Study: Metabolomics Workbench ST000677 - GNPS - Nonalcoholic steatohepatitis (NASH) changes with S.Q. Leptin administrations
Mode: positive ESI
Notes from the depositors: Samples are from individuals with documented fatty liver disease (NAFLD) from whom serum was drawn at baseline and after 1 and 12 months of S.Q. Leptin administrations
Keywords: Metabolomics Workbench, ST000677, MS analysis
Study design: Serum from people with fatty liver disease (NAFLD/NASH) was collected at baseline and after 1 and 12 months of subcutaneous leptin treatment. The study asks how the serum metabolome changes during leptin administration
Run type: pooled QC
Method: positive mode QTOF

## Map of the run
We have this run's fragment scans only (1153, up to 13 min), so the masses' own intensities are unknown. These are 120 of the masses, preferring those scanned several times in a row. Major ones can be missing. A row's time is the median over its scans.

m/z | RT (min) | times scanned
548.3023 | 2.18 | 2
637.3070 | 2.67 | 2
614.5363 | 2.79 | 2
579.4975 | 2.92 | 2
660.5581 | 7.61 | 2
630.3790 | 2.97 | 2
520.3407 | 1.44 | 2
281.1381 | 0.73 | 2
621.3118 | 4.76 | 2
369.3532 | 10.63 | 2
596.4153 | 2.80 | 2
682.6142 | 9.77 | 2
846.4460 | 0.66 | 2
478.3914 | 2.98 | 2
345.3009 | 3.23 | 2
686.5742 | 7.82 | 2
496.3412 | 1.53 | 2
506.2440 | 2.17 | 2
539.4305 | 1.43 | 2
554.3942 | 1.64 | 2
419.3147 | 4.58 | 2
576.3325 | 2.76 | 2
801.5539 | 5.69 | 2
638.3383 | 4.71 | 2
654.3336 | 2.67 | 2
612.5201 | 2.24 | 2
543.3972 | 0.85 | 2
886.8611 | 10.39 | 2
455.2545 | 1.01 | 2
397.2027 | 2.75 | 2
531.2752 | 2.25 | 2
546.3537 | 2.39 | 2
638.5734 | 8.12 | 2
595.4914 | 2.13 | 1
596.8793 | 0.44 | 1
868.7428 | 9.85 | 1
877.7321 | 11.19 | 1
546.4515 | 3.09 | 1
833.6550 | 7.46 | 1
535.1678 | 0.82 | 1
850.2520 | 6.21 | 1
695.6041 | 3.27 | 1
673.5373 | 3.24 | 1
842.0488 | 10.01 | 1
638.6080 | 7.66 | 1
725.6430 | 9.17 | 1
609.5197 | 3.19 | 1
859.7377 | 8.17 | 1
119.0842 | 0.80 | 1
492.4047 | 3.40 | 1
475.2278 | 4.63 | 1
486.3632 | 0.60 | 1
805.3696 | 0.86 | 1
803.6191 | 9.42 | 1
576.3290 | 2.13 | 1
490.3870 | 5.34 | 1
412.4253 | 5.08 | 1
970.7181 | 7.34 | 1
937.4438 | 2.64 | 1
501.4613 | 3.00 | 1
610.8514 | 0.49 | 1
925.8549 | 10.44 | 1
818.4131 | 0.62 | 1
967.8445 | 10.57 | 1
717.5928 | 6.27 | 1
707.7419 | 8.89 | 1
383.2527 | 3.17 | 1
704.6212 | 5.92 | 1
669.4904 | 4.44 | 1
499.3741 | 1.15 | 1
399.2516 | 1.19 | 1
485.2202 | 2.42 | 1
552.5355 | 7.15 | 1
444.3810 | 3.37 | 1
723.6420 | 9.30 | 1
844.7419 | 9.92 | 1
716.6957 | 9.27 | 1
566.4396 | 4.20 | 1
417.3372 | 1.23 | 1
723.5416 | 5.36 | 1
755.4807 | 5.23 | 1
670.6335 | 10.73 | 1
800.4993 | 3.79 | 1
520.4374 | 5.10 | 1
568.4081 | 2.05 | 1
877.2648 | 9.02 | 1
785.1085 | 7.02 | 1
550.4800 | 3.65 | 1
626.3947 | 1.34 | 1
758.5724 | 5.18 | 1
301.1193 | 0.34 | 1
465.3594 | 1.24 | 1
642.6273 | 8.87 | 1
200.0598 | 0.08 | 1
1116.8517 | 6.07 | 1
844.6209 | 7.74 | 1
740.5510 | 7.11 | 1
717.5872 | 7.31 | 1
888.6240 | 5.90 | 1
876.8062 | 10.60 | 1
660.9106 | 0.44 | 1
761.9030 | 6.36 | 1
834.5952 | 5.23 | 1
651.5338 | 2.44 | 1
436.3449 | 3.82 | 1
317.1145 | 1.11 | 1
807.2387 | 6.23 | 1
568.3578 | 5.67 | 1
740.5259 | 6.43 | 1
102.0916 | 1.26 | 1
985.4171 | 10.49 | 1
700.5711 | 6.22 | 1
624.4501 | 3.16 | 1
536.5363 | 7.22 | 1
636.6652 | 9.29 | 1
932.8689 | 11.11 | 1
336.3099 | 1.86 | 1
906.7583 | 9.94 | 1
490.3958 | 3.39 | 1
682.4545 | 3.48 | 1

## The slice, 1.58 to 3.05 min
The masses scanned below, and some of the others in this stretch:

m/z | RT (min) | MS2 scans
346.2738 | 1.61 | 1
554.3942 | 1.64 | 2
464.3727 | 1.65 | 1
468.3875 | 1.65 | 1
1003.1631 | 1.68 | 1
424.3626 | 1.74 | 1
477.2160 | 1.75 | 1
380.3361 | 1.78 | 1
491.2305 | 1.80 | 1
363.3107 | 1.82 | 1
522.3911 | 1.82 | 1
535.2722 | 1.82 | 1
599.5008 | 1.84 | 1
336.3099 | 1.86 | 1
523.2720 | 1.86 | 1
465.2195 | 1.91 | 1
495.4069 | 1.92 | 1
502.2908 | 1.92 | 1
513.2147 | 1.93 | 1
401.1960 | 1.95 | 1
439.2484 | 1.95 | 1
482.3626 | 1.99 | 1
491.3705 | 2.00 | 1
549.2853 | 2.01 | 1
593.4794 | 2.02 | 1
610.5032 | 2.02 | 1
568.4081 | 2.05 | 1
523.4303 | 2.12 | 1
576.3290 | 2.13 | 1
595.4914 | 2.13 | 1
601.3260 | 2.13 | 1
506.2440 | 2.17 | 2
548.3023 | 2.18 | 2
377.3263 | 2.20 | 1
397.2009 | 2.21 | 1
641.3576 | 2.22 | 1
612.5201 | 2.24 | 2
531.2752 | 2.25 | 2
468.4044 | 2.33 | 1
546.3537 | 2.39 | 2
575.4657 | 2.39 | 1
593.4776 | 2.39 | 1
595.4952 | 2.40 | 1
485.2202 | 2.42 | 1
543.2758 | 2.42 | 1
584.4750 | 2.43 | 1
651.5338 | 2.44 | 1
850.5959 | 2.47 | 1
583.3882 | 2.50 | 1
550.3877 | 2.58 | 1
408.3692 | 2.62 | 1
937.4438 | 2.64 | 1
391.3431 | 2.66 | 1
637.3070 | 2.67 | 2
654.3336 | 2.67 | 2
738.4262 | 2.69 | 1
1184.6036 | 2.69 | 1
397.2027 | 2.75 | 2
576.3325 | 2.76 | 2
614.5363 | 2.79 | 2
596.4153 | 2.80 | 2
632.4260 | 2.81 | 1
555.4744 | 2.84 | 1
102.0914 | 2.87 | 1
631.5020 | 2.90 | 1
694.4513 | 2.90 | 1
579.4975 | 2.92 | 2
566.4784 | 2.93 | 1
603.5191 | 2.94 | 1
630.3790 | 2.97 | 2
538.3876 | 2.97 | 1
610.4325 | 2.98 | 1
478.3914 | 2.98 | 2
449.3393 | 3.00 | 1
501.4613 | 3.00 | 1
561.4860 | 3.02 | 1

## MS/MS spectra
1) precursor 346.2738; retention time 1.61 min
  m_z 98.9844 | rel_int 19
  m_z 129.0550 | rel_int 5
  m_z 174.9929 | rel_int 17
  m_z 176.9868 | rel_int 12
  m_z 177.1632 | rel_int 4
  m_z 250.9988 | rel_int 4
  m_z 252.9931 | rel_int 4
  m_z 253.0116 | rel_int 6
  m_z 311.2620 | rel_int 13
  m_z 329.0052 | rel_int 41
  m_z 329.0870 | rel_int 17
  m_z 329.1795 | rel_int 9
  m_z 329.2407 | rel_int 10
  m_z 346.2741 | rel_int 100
Small ions: 129.0550 C6H9O3+.

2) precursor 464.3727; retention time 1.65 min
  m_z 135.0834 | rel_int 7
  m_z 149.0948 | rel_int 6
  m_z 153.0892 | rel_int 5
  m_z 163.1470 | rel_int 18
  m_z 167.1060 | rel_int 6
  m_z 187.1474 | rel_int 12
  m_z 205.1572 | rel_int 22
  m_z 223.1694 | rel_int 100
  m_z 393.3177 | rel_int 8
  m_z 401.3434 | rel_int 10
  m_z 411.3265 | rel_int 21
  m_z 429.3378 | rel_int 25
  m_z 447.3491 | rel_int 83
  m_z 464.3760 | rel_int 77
Likely formula C28H46O4 ([M+NH4]+, ion C28H50NO4+). Confidence 0.77.
Fragment ions: m/z 464.3760 C28H50NO4+ (precursor); m/z 447.3491 C28H47O4+ (loss of NH3); m/z 429.3378 C28H45O3+ (loss of H2O + NH3); m/z 411.3265 C28H43O2+ (loss of 2 H2O + NH3); m/z 401.3434 C27H45O2+ (loss of CH5NO2); m/z 223.1694 C14H23O2+; m/z 205.1572 C14H21O+; m/z 187.1474 C14H19+; m/z 167.1060 C10H15O2+; m/z 163.1470 C12H19+; m/z 149.0948 C10H13O+

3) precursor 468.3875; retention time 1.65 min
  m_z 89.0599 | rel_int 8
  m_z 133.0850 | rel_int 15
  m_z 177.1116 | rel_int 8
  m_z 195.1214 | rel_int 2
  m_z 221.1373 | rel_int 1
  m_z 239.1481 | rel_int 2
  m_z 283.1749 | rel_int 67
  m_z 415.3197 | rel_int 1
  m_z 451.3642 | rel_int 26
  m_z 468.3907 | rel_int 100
Likely formula C24H50O7 ([M+NH4]+, ion C24H54NO7+). This scan alone may not settle the call. Confidence 0.86.
Chance of each structure for C24H50O7 [M+NH4]+: Hexaethylene glycol monododecyl ether, CCCCCCCCCCCCOCCOCCOCCOCCOCCOCCO 36%; CCCCCCCCCCC(C)OCCOCCOCCOCCOCCOCCO (in silico) 3%; CCCCCCCC(CCCC)OCCOCCOCCOCCOCCOCCO 3%; other 58%
Fragment ions: m/z 468.3907 C24H54NO7+ (precursor); m/z 451.3642 C24H51O7+ (loss of NH3); m/z 283.1749 C12H27O7+

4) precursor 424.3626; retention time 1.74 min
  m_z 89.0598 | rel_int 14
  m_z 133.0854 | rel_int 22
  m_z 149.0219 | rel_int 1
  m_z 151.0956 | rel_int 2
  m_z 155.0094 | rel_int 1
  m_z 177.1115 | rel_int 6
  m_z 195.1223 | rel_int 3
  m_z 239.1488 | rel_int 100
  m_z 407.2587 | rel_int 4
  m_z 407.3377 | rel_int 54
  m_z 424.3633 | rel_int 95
Likely Laureth-5, CCCCCCCCCCCCOCCOCCOCCOCCOCCO or a close isomer (C22H46O6, [M+NH4]+). Confidence 0.78. Class: Organooxygen compounds.
Fragment ions: m/z 424.3633 C22H50NO6+ (precursor); m/z 407.3377 C22H47O6+ (loss of NH3); m/z 239.1488 C10H23O6+

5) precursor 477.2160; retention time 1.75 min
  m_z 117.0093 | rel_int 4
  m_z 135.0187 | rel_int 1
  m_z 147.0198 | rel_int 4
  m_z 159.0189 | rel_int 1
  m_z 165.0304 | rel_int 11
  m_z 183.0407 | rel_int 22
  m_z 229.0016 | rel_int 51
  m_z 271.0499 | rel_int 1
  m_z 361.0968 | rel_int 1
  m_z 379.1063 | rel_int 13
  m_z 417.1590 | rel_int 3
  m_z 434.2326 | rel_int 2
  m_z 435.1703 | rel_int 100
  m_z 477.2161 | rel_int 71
Best ion formula, uncertain: C22H39O7P2+. Confidence 0.74.
Fragment ions: m/z 477.2161 C22H39O7P2+ (precursor); m/z 435.1703 C19H33O7P2+ (loss of C3H6); m/z 379.1063 C15H25O7P2+ (loss of C7H14); m/z 229.0016 C5H11O6P2+; m/z 165.0304 C5H10O4P+

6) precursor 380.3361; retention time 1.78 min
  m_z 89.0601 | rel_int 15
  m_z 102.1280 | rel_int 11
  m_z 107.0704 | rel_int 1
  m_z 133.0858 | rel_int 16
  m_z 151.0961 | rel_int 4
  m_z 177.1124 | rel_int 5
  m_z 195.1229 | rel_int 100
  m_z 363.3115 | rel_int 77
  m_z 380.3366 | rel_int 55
Likely 3,6,9,12-Tetraoxatetracosan-1-ol, CCCCCCCCCCCCOCCOCCOCCOCCO or a close isomer (C20H42O5, [M+NH4]+). Confidence 0.79. Class: Organooxygen compounds.
Fragment ions: m/z 380.3366 C20H46NO5+ (precursor); m/z 363.3115 C20H43O5+ (loss of NH3); m/z 195.1229 C8H19O5+; m/z 151.0961 C6H15O4+

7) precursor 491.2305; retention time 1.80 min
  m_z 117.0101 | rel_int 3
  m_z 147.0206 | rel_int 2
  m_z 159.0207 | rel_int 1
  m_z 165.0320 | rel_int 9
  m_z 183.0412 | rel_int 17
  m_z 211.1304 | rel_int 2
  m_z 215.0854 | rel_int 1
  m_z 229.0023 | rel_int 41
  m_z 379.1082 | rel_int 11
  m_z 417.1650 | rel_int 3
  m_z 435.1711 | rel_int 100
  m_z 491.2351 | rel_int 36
Best ion formula, uncertain: C23H41O7P2+. Confidence 0.59. Class: Benzene and substituted derivatives.
Fragment ions: m/z 491.2351 C23H41O7P2+ (precursor); m/z 435.1711 C19H33O7P2+ (loss of C4H8); m/z 379.1082 C15H25O7P2+; m/z 229.0023 C5H11O6P2+; m/z 165.0320 C5H10O4P+

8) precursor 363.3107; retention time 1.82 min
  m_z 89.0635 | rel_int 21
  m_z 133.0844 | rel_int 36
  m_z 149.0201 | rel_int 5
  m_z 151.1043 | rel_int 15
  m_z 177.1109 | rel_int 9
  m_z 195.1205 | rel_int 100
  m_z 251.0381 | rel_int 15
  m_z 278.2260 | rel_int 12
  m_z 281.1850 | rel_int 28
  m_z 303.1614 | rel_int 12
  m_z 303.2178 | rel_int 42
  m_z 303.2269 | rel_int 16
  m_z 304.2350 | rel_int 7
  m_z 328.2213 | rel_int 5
Appears at about the same time as scan 6, and together they fit one molecule, C20H42O5, as [M+NH4]+ there and [M+H]+ here. So this ion is probably C20H43O5+.

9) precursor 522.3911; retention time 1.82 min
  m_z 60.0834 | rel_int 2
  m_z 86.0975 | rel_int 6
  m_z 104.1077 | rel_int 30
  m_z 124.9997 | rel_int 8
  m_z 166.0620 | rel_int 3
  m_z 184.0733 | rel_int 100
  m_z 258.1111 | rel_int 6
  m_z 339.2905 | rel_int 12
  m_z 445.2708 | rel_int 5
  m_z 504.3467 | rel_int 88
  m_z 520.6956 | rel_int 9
A weak lead: LPC O-19:1, C27H56NO6P, [M+H]+. Confidence 0.72.
Fragment ions: m/z 339.2905 C21H39O3+; m/z 184.0733 C5H15NO4P+; m/z 124.9997 C2H6O4P+; m/z 104.1077 C5H14NO+

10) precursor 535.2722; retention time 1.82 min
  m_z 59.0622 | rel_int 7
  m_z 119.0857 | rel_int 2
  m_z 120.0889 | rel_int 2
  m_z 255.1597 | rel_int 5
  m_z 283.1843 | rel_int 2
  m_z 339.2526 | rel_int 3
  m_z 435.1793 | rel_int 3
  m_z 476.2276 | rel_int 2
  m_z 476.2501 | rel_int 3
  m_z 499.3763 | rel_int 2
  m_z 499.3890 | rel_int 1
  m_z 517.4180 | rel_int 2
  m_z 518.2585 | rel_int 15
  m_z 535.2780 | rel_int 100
Small ions: 119.0857 C9H11+.

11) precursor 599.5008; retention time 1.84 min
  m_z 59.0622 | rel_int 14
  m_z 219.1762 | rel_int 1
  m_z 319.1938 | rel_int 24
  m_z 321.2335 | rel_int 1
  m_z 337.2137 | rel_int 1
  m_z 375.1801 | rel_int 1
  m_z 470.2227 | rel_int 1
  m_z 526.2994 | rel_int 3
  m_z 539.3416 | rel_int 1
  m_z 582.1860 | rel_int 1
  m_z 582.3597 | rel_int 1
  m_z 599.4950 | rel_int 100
Best ion formula, uncertain: C34H67N2O6+. This ion alone may not settle the call.

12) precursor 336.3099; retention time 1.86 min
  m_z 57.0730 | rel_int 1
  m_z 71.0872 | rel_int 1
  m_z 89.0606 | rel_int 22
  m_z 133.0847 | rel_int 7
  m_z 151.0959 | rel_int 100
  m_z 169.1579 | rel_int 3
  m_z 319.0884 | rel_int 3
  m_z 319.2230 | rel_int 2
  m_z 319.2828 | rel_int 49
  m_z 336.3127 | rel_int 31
[M+NH4]+ of C18H38O4; a weak lead is Triethylene Glycol Monododecyl Ether, CCCCCCCCCCCCOCCOCCOCCO or something close to it. Confidence 0.69. Class: Organooxygen compounds.
Fragment ions: m/z 336.3127 C18H42NO4+ (precursor); m/z 319.2828 C18H39O4+ (loss of NH3); m/z 151.0959 C6H15O4+

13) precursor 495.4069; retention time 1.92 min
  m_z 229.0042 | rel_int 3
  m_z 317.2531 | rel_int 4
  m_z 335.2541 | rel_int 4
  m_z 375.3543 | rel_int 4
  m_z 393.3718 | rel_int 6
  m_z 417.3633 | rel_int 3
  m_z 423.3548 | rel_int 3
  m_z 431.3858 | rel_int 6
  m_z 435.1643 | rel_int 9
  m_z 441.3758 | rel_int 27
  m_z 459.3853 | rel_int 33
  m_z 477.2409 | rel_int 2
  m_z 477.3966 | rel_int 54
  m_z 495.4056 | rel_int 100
Composition C30H55O5+; not identified further. This scan alone may not settle the call.

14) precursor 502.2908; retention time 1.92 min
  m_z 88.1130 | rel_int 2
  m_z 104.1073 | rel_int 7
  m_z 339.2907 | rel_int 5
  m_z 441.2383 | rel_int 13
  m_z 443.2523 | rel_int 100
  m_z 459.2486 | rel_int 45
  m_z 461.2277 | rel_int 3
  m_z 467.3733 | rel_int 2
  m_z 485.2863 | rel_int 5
Probably LPE 18:1, C23H46NO7P, as [M+Na]+. Confidence 0.78.
Fragment ions: m/z 459.2486 C21H41NaO7P+ (loss of C2H5N); m/z 441.2383 C21H39NaO6P+ (loss of C2H7NO); m/z 339.2907 C21H39O3+; m/z 104.1073 C5H14NO+

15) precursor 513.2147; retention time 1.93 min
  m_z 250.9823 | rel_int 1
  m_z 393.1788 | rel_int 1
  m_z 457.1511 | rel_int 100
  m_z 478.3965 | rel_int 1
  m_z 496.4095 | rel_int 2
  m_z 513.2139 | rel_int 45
Mass differences fit C4H8 to 457.1511. Ranked ion formulas (unconfirmed): C28H33O9+ 0.29.

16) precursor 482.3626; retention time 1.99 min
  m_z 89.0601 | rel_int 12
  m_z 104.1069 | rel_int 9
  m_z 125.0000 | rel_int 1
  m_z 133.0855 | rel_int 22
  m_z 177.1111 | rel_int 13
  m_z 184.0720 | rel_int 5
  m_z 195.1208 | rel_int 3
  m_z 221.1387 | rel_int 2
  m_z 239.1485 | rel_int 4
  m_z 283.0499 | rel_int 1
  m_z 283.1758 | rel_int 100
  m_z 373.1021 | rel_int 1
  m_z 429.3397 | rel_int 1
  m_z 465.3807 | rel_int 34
Best ion formula, uncertain: C24H53NO6P+.

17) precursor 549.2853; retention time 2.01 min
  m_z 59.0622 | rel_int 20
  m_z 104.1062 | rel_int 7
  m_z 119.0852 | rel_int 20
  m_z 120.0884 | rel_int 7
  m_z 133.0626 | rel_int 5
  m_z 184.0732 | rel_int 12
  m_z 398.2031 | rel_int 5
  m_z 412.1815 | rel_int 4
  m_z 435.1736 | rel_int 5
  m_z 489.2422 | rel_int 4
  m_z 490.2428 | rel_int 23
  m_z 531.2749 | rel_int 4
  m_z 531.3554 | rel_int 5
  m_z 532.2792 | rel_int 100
Small ions: 119.0852 C9H11+, 104.1062 C5H14NO+. Ranked ion formulas (unconfirmed): C28H41N2O9+ 0.13.

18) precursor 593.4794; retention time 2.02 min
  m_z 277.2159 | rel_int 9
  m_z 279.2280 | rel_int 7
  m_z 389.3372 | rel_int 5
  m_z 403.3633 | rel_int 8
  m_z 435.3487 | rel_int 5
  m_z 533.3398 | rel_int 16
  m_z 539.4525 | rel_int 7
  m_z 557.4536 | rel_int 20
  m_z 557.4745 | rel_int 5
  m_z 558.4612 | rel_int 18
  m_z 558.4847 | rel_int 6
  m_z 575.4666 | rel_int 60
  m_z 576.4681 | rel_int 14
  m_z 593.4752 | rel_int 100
Composition C36H65O6+; not identified further. This scan alone may not settle the call. Confidence 0.92.
Fragment ions: m/z 593.4752 C36H65O6+ (precursor); m/z 575.4666 C36H63O5+ (loss of H2O); m/z 558.4612 C36H62O4+•; m/z 557.4536 C36H61O4+ (loss of 2 H2O); m/z 435.3487 C27H47O4+; m/z 277.2159 C18H29O2+

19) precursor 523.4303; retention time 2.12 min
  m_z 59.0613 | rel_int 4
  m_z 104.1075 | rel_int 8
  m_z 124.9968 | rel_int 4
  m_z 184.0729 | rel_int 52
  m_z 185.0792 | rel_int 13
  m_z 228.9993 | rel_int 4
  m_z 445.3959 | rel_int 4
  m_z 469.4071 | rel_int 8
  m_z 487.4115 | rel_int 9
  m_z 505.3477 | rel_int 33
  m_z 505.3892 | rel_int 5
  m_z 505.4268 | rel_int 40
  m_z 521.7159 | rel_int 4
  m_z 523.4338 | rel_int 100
Small ions: 104.1075 C5H14NO+, 59.0613 C2H7N2+. Often a marker: 104.1075 (choline); isomers are possible.

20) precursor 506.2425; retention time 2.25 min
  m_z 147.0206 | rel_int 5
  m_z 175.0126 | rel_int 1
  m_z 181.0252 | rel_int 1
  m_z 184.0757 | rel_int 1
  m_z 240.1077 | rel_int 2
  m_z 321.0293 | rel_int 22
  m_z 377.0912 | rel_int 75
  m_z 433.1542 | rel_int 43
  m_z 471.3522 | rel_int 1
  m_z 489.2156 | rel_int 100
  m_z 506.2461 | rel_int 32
Likely formula C23H38O7P2 ([M+NH4]+, ion C23H42NO7P2+). Confidence 0.81.
Chance of each structure for C23H38O7P2 [M+NH4]+: CC(C)(C)c1cc(C(C)(C)C)c(OP2OCC3(CO2)COP(=O)(O)OC3)c(C(C)(C)C)c1 (in silico) 18%; other 82%
Fragment ions: m/z 506.2461 C23H42NO7P2+ (precursor); m/z 489.2156 C23H39O7P2+ (loss of NH3); m/z 433.1542 C19H31O7P2+ (loss of C4H11N); m/z 377.0912 C15H23O7P2+; m/z 321.0293 C11H15O7P2+; m/z 147.0206 C5H8O3P+

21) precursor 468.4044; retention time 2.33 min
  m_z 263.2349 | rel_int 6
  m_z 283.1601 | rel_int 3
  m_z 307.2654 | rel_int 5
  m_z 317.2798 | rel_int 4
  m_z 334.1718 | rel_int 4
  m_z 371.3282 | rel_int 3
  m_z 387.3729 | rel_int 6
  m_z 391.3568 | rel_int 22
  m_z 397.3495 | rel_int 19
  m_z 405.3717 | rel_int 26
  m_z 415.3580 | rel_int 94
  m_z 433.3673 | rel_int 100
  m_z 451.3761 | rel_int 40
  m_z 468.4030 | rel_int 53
Mass differences fit NH3 to 451.3761. Ranked ion formulas (unconfirmed): C28H54NO4+ 0.72. Under C28H54NO4+: assigned product ions: 451.3761 C28H51O4+, 433.3673 C28H49O3+, 415.3580 C28H47O2+, 405.3717 C27H49O2+, 391.3568 C26H47O2+, 263.2349 C18H31O+.

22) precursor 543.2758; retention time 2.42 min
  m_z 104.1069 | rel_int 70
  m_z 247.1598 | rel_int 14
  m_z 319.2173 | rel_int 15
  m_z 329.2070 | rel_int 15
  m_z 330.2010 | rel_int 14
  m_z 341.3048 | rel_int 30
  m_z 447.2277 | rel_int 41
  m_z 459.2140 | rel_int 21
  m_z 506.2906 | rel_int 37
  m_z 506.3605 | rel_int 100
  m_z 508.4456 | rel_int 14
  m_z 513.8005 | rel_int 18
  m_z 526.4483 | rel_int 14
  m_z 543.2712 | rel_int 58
Small ions: 104.1069 C5H14NO+. Often a marker: 104.1069 (choline); isomers are possible.

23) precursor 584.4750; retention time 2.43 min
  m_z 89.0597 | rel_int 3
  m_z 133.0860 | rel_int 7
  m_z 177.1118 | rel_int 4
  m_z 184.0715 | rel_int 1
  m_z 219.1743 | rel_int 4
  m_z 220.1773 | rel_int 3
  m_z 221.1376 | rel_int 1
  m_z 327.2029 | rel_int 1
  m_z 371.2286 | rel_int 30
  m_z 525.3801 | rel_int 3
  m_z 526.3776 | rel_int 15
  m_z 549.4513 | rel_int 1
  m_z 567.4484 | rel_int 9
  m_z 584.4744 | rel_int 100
[M+NH4]+ of C30H62O9; a weak lead is CCCCCCCCCCCCCCOCCOCCOCCOCCOCCOCCOCCOCCO or something close to it. Confidence 0.51. Class: Organooxygen compounds.
Chance of each structure for C30H62O9 [M+NH4]+: CCCCCCCCCCCCCCOCCOCCOCCOCCOCCOCCOCCOCCO 39%; CCCCCCCCCCCCC(C)OCCOCCOCCOCCOCCOCCOCCOCCO (in silico) 5%; other 56%
Fragment ions: m/z 584.4744 C30H66NO9+ (precursor); m/z 567.4484 C30H63O9+ (loss of NH3); m/z 371.2286 C16H35O9+; m/z 327.2029 C14H31O8+; m/z 219.1743 C15H23O+; m/z 177.1118 C8H17O4+; m/z 133.0860 C6H13O3+; m/z 89.0597 C4H9O2+

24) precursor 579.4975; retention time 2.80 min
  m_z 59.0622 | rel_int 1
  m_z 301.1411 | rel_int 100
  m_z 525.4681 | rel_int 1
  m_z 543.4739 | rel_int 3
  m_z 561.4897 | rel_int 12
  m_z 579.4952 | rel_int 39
Ranked ion formulas (unconfirmed): C36H67O5+ 0.81.

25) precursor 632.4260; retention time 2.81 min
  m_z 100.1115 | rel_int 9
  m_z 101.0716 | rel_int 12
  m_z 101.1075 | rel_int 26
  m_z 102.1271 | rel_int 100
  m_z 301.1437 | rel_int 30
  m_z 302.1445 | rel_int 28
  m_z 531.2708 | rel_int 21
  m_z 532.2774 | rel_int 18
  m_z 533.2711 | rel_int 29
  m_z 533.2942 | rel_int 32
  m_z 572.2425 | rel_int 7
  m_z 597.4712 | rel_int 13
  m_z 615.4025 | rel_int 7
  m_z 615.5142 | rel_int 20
Small ions: 102.1271 C6H16N+, 101.1075 C5H13N2+, 101.0716 C4H9N2O+, 100.1115 C6H14N+.

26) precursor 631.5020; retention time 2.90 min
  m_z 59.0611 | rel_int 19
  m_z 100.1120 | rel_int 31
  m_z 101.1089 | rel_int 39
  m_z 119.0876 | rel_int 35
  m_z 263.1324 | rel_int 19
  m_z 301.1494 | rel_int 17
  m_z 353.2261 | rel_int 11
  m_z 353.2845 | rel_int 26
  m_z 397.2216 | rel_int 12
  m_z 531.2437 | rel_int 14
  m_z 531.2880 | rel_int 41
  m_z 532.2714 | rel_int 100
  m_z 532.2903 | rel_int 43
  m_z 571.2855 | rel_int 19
Small ions: 100.1120 C6H14N+, 59.0611 C2H7N2+.

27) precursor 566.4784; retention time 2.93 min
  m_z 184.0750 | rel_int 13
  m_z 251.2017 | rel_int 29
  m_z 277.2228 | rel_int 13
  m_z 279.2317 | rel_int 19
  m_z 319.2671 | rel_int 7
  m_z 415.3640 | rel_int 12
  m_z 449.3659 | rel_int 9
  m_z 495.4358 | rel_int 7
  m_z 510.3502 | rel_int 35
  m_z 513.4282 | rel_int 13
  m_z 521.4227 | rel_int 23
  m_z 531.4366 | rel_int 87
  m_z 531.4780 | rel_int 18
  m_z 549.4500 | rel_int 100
Best ion formula, uncertain: C34H64NO5+. Confidence 0.66.
Fragment ions: m/z 549.4500 C34H61O5+ (loss of NH3); m/z 531.4366 C34H59O4+ (loss of H2O + NH3); m/z 521.4227 C32H57O5+ (loss of C2H7N); m/z 513.4282 C34H57O3+ (loss of 2 H2O + NH3); m/z 279.2317 C18H31O2+; m/z 251.2017 C16H27O2+; m/z 184.0750 C12H10NO+

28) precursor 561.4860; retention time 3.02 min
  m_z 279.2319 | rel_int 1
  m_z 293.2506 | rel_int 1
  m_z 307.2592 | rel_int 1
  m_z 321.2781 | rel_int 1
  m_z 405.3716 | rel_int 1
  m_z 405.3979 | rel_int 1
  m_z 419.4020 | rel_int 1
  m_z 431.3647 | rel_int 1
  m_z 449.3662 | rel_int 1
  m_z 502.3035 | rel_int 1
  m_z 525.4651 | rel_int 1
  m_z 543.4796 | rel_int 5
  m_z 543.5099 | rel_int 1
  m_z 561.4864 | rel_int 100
Ranked ion formulas (unconfirmed): C36H65O4+ 0.13.

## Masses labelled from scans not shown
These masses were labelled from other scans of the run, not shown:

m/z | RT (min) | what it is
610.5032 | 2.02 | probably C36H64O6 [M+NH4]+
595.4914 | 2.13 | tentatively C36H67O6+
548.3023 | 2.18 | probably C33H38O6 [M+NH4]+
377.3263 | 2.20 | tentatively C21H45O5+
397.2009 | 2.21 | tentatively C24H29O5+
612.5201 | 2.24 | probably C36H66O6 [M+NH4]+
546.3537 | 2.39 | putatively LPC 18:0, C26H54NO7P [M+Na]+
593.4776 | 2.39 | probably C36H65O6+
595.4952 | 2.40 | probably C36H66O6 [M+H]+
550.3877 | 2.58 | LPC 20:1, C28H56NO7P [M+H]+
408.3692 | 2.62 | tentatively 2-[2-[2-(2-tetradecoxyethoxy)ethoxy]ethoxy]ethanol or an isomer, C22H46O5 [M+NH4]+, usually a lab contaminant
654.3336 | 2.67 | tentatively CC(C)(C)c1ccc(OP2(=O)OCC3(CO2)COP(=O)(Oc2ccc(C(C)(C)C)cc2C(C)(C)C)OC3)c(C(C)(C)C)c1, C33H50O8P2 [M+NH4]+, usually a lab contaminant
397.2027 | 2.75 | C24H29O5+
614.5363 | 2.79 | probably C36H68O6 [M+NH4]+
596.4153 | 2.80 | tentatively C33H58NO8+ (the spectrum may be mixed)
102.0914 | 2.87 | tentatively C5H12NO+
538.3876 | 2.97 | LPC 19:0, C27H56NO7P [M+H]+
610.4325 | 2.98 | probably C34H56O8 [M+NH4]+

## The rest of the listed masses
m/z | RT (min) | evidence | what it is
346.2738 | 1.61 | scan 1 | unassigned
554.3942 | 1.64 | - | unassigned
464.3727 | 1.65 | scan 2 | probably C28H46O4 [M+NH4]+
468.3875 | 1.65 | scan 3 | probably C24H50O7 [M+NH4]+, in a PEG-type series, so probably a contaminant
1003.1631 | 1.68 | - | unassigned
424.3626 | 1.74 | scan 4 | likely Laureth-5 or an isomer, C22H46O6 [M+NH4]+, usually a lab contaminant
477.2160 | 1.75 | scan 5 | tentatively C22H39O7P2+
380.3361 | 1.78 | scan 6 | likely 3,6,9,12-Tetraoxatetracosan-1-ol or an isomer, C20H42O5 [M+NH4]+, usually a lab contaminant
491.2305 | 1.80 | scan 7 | tentatively C23H41O7P2+
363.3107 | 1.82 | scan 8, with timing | probably [M+H]+ of the molecule that gives 380.3361 (likely 3,6,9,12-Tetraoxatetracosan-1-ol or an isomer), usually a lab contaminant
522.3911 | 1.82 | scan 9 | tentatively LPC O-19:1, C27H56NO6P [M+H]+
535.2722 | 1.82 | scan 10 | unassigned
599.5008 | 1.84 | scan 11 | tentatively C34H67N2O6+
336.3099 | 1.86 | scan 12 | tentatively Triethylene Glycol Monododecyl Ether or an isomer, C18H38O4 [M+NH4]+, usually a lab contaminant
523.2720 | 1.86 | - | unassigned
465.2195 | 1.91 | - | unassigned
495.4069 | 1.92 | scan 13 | probably C30H55O5+
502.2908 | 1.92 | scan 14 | likely LPE 18:1, C23H46NO7P [M+Na]+
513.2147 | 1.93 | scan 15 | unassigned
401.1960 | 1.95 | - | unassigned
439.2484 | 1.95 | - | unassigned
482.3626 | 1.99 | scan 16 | tentatively C24H53NO6P+
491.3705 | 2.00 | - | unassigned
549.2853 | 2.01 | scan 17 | unassigned
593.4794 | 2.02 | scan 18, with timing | probably [M+H]+ of the molecule that gives 610.5032 (C36H64O6)
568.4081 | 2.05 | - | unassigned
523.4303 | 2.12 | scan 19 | unassigned
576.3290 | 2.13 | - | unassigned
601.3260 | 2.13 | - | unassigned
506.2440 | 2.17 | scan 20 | probably C23H38O7P2 [M+NH4]+
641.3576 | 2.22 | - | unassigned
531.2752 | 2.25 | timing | probably [M+H]+ of the molecule that gives 548.3023 (C33H38O6)
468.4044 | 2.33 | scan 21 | unassigned
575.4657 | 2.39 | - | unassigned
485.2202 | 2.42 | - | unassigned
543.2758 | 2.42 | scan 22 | unassigned
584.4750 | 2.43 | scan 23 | tentatively CCCCCCCCCCCCCCOCCOCCOCCOCCOCCOCCOCCOCCO or an isomer, C30H62O9 [M+NH4]+, usually a lab contaminant
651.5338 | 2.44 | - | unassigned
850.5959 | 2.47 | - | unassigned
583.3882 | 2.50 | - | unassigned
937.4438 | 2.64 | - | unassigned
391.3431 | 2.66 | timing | probably [M+H]+ of the molecule that gives 408.3692 (C22H46O5), usually a lab contaminant
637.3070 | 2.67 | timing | probably [M+H]+ of the molecule that gives 654.3336 (C33H50O8P2), usually a lab contaminant
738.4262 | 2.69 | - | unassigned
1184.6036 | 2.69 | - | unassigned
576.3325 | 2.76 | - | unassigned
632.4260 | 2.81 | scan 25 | unassigned
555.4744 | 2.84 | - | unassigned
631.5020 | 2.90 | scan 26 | unassigned
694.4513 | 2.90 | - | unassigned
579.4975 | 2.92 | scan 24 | unassigned
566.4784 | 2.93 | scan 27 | tentatively C34H64NO5+
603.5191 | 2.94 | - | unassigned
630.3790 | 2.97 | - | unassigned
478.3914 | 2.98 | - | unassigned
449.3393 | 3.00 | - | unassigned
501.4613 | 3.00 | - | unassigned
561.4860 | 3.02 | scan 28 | unassigned

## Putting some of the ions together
- At 1.78 min, 2 masses probably come from one molecule, likely 3,6,9,12-Tetraoxatetracosan-1-ol or an isomer (C20H42O5), usually a lab contaminant: 380.3361 [M+NH4]+ and 363.3107 [M+H]+.
- At 2.02 min, 2 masses probably come from one molecule, C36H64O6: 610.5032 [M+NH4]+ and 593.4794 [M+H]+.
- At 2.18 min, 2 masses probably come from one molecule, C33H38O6: 548.3023 [M+NH4]+ and 531.2752 [M+H]+.
- At 2.62 min, 2 masses probably come from one molecule, tentatively 2-[2-[2-(2-tetradecoxyethoxy)ethoxy]ethoxy]ethanol or an isomer (C22H46O5), usually a lab contaminant: 408.3692 [M+NH4]+ and 391.3431 [M+H]+.
- At 2.67 min, 2 masses probably come from one molecule, tentatively CC(C)(C)c1ccc(OP2(=O)OCC3(CO2)COP(=O)(Oc2ccc(C(C)(C)C)cc2C(C)(C)C)OC3)c(C(C)(C)C)c1 (C33H50O8P2), usually a lab contaminant: 654.3336 [M+NH4]+ and 637.3070 [M+H]+.